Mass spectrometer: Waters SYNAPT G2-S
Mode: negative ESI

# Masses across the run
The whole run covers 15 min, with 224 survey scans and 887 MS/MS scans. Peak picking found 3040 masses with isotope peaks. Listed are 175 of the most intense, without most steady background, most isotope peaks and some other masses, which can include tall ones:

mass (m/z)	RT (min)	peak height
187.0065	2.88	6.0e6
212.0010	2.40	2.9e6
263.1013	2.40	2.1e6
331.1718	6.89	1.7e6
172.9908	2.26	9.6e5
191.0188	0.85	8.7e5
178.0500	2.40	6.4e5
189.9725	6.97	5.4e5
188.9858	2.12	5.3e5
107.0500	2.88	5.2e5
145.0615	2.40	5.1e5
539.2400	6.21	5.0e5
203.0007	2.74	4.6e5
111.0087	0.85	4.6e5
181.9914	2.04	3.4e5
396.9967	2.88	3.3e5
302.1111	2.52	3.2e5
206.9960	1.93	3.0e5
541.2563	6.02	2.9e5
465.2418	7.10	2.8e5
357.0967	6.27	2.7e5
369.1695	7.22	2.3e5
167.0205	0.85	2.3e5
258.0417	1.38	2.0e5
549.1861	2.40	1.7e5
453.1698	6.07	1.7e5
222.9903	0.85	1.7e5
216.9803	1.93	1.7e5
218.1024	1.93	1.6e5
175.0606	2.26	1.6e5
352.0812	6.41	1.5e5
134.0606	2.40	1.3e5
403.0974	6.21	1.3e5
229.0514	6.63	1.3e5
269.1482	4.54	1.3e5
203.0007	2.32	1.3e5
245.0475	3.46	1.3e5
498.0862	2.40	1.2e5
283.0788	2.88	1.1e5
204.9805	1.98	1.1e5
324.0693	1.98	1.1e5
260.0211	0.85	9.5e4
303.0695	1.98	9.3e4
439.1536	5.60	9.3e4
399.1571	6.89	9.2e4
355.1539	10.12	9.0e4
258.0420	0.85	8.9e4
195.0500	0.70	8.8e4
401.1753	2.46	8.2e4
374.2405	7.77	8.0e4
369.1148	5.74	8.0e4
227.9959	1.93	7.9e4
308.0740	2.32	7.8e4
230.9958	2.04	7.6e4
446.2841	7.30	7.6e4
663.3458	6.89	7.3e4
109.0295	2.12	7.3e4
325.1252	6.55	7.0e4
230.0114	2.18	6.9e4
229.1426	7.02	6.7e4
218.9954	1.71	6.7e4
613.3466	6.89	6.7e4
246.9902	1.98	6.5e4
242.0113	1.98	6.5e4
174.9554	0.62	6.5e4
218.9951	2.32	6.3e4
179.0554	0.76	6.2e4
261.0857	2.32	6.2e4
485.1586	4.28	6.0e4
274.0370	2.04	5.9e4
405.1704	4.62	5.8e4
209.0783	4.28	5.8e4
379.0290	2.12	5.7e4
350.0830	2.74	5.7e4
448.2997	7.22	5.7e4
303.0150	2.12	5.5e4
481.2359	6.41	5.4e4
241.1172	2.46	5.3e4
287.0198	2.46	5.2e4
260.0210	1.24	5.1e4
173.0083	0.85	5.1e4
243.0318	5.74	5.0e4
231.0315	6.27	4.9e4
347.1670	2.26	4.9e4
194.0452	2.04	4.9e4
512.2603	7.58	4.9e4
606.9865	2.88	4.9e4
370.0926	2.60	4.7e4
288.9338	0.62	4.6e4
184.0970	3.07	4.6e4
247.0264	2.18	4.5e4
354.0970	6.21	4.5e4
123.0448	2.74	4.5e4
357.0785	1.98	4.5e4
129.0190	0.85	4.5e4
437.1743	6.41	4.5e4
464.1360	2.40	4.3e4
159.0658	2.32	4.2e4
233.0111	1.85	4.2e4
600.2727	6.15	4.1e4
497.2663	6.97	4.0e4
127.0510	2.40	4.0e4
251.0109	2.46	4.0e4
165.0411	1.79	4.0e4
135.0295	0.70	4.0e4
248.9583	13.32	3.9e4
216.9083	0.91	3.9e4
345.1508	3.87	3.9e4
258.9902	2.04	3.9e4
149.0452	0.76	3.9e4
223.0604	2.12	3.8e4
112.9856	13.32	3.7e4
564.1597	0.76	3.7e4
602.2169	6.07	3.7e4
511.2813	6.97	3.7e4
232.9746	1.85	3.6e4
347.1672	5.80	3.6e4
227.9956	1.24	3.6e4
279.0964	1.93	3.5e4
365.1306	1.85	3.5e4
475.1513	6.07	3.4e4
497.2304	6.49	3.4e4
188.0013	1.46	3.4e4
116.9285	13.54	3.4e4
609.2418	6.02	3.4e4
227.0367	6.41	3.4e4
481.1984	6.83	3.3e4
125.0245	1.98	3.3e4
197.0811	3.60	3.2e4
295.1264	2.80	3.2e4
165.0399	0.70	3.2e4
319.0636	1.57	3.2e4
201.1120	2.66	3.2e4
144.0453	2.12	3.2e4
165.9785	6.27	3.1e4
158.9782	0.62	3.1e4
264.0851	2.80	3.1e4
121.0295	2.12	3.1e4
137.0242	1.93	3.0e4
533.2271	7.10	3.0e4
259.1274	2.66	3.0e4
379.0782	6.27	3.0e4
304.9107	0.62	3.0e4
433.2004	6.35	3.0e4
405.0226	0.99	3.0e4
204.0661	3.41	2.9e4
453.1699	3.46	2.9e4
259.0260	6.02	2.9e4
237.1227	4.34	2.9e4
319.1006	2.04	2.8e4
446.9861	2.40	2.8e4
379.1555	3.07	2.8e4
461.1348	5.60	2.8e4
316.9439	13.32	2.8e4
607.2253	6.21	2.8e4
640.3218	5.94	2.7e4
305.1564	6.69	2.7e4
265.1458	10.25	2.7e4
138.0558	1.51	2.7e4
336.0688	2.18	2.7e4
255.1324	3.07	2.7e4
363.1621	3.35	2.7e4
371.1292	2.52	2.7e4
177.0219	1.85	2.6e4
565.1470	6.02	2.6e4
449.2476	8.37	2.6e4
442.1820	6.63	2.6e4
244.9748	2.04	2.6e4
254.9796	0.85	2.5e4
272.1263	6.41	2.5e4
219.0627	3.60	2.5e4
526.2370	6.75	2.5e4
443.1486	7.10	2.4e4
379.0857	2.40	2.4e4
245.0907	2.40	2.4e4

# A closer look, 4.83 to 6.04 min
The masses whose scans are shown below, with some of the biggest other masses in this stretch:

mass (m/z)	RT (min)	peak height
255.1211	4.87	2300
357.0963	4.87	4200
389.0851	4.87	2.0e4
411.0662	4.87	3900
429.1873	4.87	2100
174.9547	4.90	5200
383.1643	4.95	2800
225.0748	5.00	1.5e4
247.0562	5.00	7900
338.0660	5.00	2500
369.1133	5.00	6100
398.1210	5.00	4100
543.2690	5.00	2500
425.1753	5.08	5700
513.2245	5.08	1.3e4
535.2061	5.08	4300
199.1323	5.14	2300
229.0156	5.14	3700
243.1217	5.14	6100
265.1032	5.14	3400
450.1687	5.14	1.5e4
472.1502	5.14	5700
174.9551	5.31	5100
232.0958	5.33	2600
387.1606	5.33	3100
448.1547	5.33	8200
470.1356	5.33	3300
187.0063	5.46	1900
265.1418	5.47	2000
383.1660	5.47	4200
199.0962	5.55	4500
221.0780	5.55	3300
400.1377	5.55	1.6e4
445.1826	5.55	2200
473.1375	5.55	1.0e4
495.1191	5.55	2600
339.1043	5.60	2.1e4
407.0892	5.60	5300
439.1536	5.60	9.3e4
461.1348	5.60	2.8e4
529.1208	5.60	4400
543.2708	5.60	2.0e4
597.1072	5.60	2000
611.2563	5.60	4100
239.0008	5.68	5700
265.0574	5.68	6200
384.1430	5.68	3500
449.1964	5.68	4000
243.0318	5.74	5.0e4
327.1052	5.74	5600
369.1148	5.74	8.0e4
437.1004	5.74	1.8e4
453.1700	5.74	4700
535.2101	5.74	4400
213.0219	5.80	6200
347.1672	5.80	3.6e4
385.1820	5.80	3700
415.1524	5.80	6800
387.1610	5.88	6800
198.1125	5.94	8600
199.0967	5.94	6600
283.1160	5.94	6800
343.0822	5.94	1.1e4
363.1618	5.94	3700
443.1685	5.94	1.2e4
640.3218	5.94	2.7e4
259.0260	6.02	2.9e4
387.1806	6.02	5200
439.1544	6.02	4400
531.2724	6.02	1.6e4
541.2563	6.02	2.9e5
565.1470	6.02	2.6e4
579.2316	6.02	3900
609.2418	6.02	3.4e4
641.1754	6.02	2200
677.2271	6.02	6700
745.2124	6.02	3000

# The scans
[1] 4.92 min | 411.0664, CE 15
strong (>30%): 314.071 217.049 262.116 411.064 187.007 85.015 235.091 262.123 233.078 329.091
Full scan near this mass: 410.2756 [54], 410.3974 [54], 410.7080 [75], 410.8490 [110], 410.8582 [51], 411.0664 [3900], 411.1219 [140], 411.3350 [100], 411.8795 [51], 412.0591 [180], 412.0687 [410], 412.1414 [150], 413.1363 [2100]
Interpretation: No formula scored well. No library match.

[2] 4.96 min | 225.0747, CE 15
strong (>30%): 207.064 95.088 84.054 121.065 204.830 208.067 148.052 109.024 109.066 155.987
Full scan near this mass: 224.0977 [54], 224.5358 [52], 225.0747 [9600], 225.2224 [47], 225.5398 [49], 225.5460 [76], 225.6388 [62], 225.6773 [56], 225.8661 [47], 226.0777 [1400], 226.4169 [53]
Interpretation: Best ion formula, uncertain: C11H13O5-. A better scan would help confirm this. Much of the strong signal is not assigned to this ion.

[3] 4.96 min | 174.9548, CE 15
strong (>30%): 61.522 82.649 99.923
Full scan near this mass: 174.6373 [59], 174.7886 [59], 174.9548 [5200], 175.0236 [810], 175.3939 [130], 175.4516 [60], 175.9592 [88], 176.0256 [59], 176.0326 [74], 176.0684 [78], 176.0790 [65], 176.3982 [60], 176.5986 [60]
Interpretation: Likely inorganic or metal-containing ion. A better scan would help confirm this. Confidence 0.78.

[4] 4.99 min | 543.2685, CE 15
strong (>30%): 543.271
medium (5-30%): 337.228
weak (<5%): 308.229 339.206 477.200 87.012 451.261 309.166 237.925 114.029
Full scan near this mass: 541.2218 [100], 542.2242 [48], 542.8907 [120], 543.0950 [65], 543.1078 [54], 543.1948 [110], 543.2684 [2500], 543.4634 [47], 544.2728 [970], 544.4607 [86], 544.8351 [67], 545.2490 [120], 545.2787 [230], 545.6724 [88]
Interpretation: No formula scored well. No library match.

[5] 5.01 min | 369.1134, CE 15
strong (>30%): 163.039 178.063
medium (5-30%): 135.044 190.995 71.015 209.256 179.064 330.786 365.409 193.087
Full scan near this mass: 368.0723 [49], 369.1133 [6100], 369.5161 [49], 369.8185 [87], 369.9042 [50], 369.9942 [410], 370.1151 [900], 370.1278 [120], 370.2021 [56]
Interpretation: Formula candidates: C16H21N2O6S-, score 0.16. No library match.

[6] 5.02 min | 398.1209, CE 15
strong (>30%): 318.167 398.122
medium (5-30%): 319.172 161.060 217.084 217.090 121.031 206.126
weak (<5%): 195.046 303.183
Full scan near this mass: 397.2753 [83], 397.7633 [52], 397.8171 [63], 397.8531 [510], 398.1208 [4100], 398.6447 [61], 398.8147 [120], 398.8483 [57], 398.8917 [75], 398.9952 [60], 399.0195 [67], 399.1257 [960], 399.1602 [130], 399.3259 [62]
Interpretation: Losses from the precursor: SO3 to 318.167. Formula candidates: C17H24N3O4S2-, score 0.36. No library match.

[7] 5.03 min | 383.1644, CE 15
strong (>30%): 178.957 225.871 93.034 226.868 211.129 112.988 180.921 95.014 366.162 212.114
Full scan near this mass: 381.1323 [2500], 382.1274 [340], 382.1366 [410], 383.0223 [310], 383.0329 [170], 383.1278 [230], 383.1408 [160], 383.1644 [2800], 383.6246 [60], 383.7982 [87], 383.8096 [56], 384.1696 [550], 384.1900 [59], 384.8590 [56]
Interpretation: No formula scored well. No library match.

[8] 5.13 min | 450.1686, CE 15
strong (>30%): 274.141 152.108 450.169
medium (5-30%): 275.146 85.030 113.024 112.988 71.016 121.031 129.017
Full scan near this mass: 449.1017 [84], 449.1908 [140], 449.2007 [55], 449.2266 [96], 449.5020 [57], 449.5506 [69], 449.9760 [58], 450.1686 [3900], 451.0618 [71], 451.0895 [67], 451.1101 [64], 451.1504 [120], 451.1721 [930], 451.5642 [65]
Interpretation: No formula scored well. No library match.

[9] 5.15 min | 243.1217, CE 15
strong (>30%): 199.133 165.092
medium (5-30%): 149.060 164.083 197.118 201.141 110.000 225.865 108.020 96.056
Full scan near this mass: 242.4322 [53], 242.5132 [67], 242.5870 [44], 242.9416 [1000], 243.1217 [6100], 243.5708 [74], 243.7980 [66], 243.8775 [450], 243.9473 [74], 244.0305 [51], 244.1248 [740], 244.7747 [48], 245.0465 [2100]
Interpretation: Ion formula C12H19O5-; adduct and structure open. A better scan would help confirm this. Confidence 0.92.
Peaks: 149.060 C9H9O2-; 165.092 C10H13O2- (C2H6O3 lost); 197.118 C11H17O3- (CH2O2 lost); 199.133 C11H19O3- (CO2 lost)

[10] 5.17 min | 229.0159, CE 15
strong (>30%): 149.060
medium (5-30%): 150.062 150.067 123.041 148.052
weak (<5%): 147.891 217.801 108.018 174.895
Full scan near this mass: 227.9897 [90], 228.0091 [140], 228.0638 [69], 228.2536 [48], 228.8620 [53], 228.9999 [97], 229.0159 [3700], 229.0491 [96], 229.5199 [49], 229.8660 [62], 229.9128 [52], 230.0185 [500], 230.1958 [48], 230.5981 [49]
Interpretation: Ion C9H9O5S-, likely [M-H]- of C9H10O5S; structure open. A better scan would help confirm this. Confidence 0.93.
Peaks: 149.060 C9H9O2- (SO3 lost)
Ranked candidates for C9H10O5S [M-H]-: 13% [2-hydroxy-5-(prop-2-en-1-yl)phenyl]oxidanesulfonic acid, C=CCc1ccc(O)c(OS(=O)(=O)O)c1; 6% 4-allylpyrocatechol sulfate, C=CCc1ccc(OS(=O)(=O)O)c(O)c1; 81% something else

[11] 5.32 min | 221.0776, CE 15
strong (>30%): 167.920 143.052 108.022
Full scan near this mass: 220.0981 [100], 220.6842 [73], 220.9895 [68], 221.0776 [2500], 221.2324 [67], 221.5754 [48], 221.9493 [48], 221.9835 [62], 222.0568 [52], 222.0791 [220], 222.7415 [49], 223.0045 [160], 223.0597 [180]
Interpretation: Best ion formula, uncertain: C7H13N2O6-. A better scan would help confirm this. Much of the strong signal is not assigned to this ion.

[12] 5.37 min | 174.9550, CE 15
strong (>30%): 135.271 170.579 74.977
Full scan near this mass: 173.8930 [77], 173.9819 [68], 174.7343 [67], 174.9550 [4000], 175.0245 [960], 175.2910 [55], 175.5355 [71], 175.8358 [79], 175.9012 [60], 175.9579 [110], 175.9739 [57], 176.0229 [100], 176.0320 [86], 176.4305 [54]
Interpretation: Best ion formula, uncertain: CH5O6P2-. A better scan would help confirm this. Much of the strong signal is not assigned to this ion.

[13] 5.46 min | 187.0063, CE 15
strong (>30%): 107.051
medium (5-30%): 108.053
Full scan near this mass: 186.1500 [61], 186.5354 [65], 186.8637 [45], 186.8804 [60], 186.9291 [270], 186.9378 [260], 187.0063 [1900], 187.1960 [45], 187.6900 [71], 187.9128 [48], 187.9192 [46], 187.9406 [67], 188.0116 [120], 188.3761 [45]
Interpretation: Ion C7H7O4S-, likely [M-H]- of C7H8O4S; structure open. Confidence 0.97. Likely class: Organic sulfuric acids and derivatives.
Peaks: 107.051 C7H7O- (SO3 lost)

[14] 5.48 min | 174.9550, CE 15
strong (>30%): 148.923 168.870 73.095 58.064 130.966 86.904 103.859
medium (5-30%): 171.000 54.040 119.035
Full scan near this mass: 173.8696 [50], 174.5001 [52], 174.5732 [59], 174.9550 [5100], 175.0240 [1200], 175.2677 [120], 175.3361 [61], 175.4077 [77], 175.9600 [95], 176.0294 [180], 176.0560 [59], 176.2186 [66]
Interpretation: Best ion formula, uncertain: CH5O6P2-. A better scan would help confirm this. Much of the strong signal is not assigned to this ion.

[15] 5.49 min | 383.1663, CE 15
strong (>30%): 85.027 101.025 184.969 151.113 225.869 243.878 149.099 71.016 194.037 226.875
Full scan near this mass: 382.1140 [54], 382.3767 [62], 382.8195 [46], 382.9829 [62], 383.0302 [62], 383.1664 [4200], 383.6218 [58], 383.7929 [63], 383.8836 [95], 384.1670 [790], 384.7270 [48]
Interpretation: No formula scored well. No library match.

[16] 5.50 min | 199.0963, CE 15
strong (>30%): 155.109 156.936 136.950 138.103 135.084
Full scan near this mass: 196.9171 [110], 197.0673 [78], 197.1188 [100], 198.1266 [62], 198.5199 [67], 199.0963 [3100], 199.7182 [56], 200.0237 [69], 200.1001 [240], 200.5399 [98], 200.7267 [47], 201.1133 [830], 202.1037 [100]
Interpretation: Ion formula C10H15O4-; adduct and structure open. A better scan would help confirm this. Much of the strong signal is not assigned to this ion.

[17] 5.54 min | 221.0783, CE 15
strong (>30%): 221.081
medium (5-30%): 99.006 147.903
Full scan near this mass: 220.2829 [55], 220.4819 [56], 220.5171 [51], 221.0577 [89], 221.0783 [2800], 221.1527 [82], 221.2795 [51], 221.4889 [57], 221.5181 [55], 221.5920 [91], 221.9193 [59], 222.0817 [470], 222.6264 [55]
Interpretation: Ion formula C10H14NaO4-; adduct and structure open. This ion alone may not settle the call. Confidence 0.95.
Peaks: 99.006 C2H4NaO3-; 221.081 C10H14NaO4- (precursor)

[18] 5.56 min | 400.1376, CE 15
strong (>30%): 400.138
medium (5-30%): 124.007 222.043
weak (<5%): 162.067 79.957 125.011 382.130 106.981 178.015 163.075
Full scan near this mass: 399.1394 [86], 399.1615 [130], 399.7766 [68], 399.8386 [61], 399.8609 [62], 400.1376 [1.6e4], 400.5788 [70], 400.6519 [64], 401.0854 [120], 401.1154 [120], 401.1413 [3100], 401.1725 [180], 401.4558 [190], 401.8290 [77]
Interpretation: Losses from the precursor: H2O to 382.130. Formula candidates: C13H26N3O9S-, score 0.20. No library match.

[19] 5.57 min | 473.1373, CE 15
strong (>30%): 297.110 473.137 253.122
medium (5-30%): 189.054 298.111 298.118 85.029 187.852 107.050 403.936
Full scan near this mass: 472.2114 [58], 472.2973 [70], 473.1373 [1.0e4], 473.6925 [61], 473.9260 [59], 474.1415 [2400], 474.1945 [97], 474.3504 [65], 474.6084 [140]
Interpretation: Formula candidates: C23H25N2O7S-, score 0.09. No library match.

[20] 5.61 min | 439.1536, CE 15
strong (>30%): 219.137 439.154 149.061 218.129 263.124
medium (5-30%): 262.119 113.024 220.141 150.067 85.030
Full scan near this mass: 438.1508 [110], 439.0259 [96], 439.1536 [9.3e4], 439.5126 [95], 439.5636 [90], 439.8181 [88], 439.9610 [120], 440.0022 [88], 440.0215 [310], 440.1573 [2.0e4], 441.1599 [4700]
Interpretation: Losses from the precursor: C6H8O6 to 263.124. No formula scored well. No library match.

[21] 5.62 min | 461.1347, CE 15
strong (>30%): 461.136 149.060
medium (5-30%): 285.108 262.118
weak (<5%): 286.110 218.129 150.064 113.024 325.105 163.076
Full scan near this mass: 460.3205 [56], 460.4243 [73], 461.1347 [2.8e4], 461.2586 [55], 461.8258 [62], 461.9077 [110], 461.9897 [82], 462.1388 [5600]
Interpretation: Formula candidates: C25H21N2O7-, score 0.34; C18H26N2O10P-, score 0.17. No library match.

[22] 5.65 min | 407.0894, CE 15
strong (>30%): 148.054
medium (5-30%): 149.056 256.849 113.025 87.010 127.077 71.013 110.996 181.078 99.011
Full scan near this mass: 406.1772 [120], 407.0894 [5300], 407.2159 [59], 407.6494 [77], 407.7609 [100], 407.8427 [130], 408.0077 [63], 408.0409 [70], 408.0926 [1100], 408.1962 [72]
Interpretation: No formula scored well. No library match.

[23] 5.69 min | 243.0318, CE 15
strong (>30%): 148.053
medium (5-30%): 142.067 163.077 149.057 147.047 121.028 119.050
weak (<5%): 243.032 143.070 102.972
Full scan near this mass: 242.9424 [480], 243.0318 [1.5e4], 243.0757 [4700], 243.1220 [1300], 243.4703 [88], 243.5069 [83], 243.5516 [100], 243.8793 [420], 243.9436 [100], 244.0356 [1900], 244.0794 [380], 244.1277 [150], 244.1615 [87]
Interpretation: Formula candidates: C10H11O5S-, score 0.31. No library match.

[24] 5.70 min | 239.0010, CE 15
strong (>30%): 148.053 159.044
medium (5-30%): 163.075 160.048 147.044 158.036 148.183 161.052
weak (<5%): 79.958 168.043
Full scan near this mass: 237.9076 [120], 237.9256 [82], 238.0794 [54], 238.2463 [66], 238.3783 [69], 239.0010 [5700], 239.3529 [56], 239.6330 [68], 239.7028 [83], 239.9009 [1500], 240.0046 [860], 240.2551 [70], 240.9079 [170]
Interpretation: Ion C10H7O5S-, likely [M-H]- of C10H8O5S; structure open. Much of the strong signal is not assigned to this ion.

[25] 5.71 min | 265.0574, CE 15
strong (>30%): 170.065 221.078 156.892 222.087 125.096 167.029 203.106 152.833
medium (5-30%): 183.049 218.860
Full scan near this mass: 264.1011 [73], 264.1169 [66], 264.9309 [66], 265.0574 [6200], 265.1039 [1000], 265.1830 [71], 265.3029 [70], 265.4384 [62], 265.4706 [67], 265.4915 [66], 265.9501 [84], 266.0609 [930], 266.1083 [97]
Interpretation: Best ion formula, uncertain: C13H10N2NaO3-. This ion alone may not settle the call. Much of the strong signal is not assigned to this ion.

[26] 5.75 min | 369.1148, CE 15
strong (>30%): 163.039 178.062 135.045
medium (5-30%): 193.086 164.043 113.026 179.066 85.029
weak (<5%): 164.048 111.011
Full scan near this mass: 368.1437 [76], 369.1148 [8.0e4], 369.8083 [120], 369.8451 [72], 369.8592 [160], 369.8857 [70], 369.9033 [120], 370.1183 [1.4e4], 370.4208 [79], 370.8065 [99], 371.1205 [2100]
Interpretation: Ion C17H21O9-, likely [M-H]- of C17H22O9; structure open. Confidence 0.74.
Peaks: 85.029 C4H5O2-; 135.045 C8H7O2-; 163.039 C9H7O3-; 193.086 C11H13O3-
Ranked candidates for C17H22O9 [M-H]-: 10% C=CCc1cc(OC)c(OC2OC(C(=O)O)C(O)C(O)C2O)c(OC)c1 (in silico); 90% something else

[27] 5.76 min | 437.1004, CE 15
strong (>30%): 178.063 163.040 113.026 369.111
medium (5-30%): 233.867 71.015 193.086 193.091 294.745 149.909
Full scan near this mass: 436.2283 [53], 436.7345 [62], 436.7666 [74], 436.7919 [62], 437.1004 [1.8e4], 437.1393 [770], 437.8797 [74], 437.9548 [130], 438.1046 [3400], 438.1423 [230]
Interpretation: Appears at about the same time as scan 26, and together they fit one molecule, C17H22O9, as [M-H]- there and [M-H+HCOONa]- here. From this scan alone: Best ion formula, uncertain: C21H22ClO8-. Confidence 0.54.
Peaks: 71.015 C3H3O2-; 113.026 C5H5O3-; 163.040 C9H7O3-; 193.086 C11H13O3-

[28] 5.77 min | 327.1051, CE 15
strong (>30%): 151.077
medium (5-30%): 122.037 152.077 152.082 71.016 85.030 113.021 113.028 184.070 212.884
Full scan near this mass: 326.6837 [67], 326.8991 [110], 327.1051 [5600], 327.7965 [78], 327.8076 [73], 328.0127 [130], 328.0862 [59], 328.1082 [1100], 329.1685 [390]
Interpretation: Ion C15H19O8-, likely [M-H]- of C15H20O8; structure open. A better scan would help confirm this. Confidence 0.77.
Peaks: 85.030 C4H5O2-; 151.077 C9H11O2-

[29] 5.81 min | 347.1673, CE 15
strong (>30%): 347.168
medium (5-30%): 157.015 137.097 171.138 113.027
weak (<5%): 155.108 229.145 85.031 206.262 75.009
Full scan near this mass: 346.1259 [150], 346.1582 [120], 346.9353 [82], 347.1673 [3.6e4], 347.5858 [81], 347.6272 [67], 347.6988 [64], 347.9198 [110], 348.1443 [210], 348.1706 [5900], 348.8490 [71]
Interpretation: No formula scored well. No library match.

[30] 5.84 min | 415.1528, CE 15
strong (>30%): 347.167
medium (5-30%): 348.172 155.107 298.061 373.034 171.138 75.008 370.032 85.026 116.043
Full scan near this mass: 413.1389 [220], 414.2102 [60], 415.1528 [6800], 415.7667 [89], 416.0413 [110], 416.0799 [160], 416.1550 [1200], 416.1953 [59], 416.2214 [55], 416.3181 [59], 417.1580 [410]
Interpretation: No formula scored well. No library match.

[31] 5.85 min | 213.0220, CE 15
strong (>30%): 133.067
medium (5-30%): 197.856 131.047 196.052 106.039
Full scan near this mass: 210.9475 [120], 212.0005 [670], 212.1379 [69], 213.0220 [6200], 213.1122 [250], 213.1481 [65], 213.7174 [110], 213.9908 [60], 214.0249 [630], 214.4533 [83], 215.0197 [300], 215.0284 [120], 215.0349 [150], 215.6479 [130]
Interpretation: Best ion formula, uncertain: C9H9O4S-. Confidence 0.72. Likely class: Organic sulfuric acids and derivatives.
Peaks: 133.067 C9H9O- (SO3 lost)
Ranked candidates for C9H10O4S [M-H]-: 8% chavicol hydrogen sulfate, C=CCc1ccc(OS(=O)(=O)O)cc1; 3% (2-prop-2-enylphenyl) hydrogen sulfate, C=CCc1ccccc1OS(=O)(=O)O (in silico); 89% something else

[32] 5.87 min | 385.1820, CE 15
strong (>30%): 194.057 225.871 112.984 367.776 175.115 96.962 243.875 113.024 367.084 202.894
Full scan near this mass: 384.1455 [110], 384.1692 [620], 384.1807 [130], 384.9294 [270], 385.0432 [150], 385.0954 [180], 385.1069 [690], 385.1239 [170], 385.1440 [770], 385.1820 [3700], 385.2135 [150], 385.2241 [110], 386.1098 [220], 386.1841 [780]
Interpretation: No formula scored well. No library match.

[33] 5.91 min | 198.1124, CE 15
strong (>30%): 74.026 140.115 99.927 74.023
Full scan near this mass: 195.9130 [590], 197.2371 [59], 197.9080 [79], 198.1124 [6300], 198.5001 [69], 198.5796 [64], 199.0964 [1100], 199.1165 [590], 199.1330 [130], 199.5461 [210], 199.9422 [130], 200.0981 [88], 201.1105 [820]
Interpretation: Best ion formula, uncertain: C10H16NO3-. A better scan would help confirm this. Much of the strong signal is not assigned to this ion.

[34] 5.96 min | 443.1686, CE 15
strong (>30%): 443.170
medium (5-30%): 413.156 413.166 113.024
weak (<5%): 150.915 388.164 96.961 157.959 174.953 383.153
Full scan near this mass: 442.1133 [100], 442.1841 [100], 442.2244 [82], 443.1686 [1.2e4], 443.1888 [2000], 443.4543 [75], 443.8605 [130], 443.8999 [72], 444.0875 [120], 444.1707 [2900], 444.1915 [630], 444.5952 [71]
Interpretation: Losses from the precursor: CH2O to 413.156. No formula scored well. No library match.

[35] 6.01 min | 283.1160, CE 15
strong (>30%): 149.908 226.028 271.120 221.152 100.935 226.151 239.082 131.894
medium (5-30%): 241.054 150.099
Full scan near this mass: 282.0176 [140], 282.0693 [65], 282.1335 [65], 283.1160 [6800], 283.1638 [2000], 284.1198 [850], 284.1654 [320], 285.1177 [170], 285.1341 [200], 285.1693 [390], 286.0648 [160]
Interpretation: Best ion formula, uncertain: C14H19O6-. A better scan would help confirm this. Much of the strong signal is not assigned to this ion.

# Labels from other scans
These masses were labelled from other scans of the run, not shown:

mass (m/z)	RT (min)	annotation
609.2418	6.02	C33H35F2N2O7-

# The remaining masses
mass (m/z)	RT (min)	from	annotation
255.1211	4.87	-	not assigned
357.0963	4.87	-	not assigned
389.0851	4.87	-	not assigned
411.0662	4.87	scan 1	not assigned
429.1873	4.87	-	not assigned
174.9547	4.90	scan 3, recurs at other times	probably an inorganic or metal-containing ion (perhaps background, or a peak's tail)
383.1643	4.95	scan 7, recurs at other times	not assigned (perhaps background, or a peak's tail)
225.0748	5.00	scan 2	tentatively C11H13O5- (the spectrum may be mixed)
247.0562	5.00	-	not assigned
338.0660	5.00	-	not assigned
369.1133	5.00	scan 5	not assigned
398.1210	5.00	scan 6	not assigned
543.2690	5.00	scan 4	not assigned
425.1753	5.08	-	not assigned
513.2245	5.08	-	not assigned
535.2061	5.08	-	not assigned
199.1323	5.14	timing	probably an in-source fragment of the molecule that gives 243.1217 (C12H19O5-)
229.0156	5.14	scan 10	probably C9H10O5S [M-H]-
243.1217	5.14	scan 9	probably C12H19O5-
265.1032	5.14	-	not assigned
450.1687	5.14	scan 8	not assigned
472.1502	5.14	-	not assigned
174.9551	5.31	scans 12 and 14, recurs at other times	tentatively CH5O6P2- (the spectrum may be mixed) (perhaps background, or a peak's tail)
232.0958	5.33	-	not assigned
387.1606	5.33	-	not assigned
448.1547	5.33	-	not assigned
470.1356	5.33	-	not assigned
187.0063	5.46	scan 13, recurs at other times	probably C7H8O4S [M-H]- (perhaps background, or a peak's tail)
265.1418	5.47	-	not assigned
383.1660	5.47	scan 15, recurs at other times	not assigned (perhaps background, or a peak's tail)
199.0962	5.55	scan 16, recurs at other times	probably C10H15O4- (the spectrum may be mixed) (perhaps background, or a peak's tail)
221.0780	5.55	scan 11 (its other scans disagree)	tentatively C7H13N2O6- (the spectrum may be mixed)
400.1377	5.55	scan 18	not assigned
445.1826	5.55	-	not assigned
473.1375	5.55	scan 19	not assigned
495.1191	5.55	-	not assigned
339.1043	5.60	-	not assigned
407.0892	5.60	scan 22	not assigned
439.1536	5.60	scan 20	not assigned
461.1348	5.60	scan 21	not assigned
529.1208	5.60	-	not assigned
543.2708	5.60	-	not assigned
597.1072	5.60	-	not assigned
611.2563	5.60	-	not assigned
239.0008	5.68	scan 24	probably C10H8O5S [M-H]- (the spectrum may be mixed)
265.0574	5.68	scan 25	tentatively C13H10N2NaO3- (the spectrum may be mixed)
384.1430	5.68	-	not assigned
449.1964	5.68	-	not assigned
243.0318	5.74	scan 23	not assigned
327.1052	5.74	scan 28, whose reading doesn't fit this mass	not assigned
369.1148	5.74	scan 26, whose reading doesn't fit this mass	not assigned
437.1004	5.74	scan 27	tentatively C21H22ClO8-
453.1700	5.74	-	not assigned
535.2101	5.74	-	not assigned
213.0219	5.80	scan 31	tentatively C9H9O4S-
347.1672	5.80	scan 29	not assigned
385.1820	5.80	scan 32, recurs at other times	not assigned (perhaps background, or a peak's tail)
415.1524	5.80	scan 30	not assigned
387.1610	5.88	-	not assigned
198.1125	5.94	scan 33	tentatively C10H16NO3- (the spectrum may be mixed)
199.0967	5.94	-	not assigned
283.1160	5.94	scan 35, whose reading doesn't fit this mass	not assigned
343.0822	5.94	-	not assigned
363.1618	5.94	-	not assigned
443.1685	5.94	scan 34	not assigned
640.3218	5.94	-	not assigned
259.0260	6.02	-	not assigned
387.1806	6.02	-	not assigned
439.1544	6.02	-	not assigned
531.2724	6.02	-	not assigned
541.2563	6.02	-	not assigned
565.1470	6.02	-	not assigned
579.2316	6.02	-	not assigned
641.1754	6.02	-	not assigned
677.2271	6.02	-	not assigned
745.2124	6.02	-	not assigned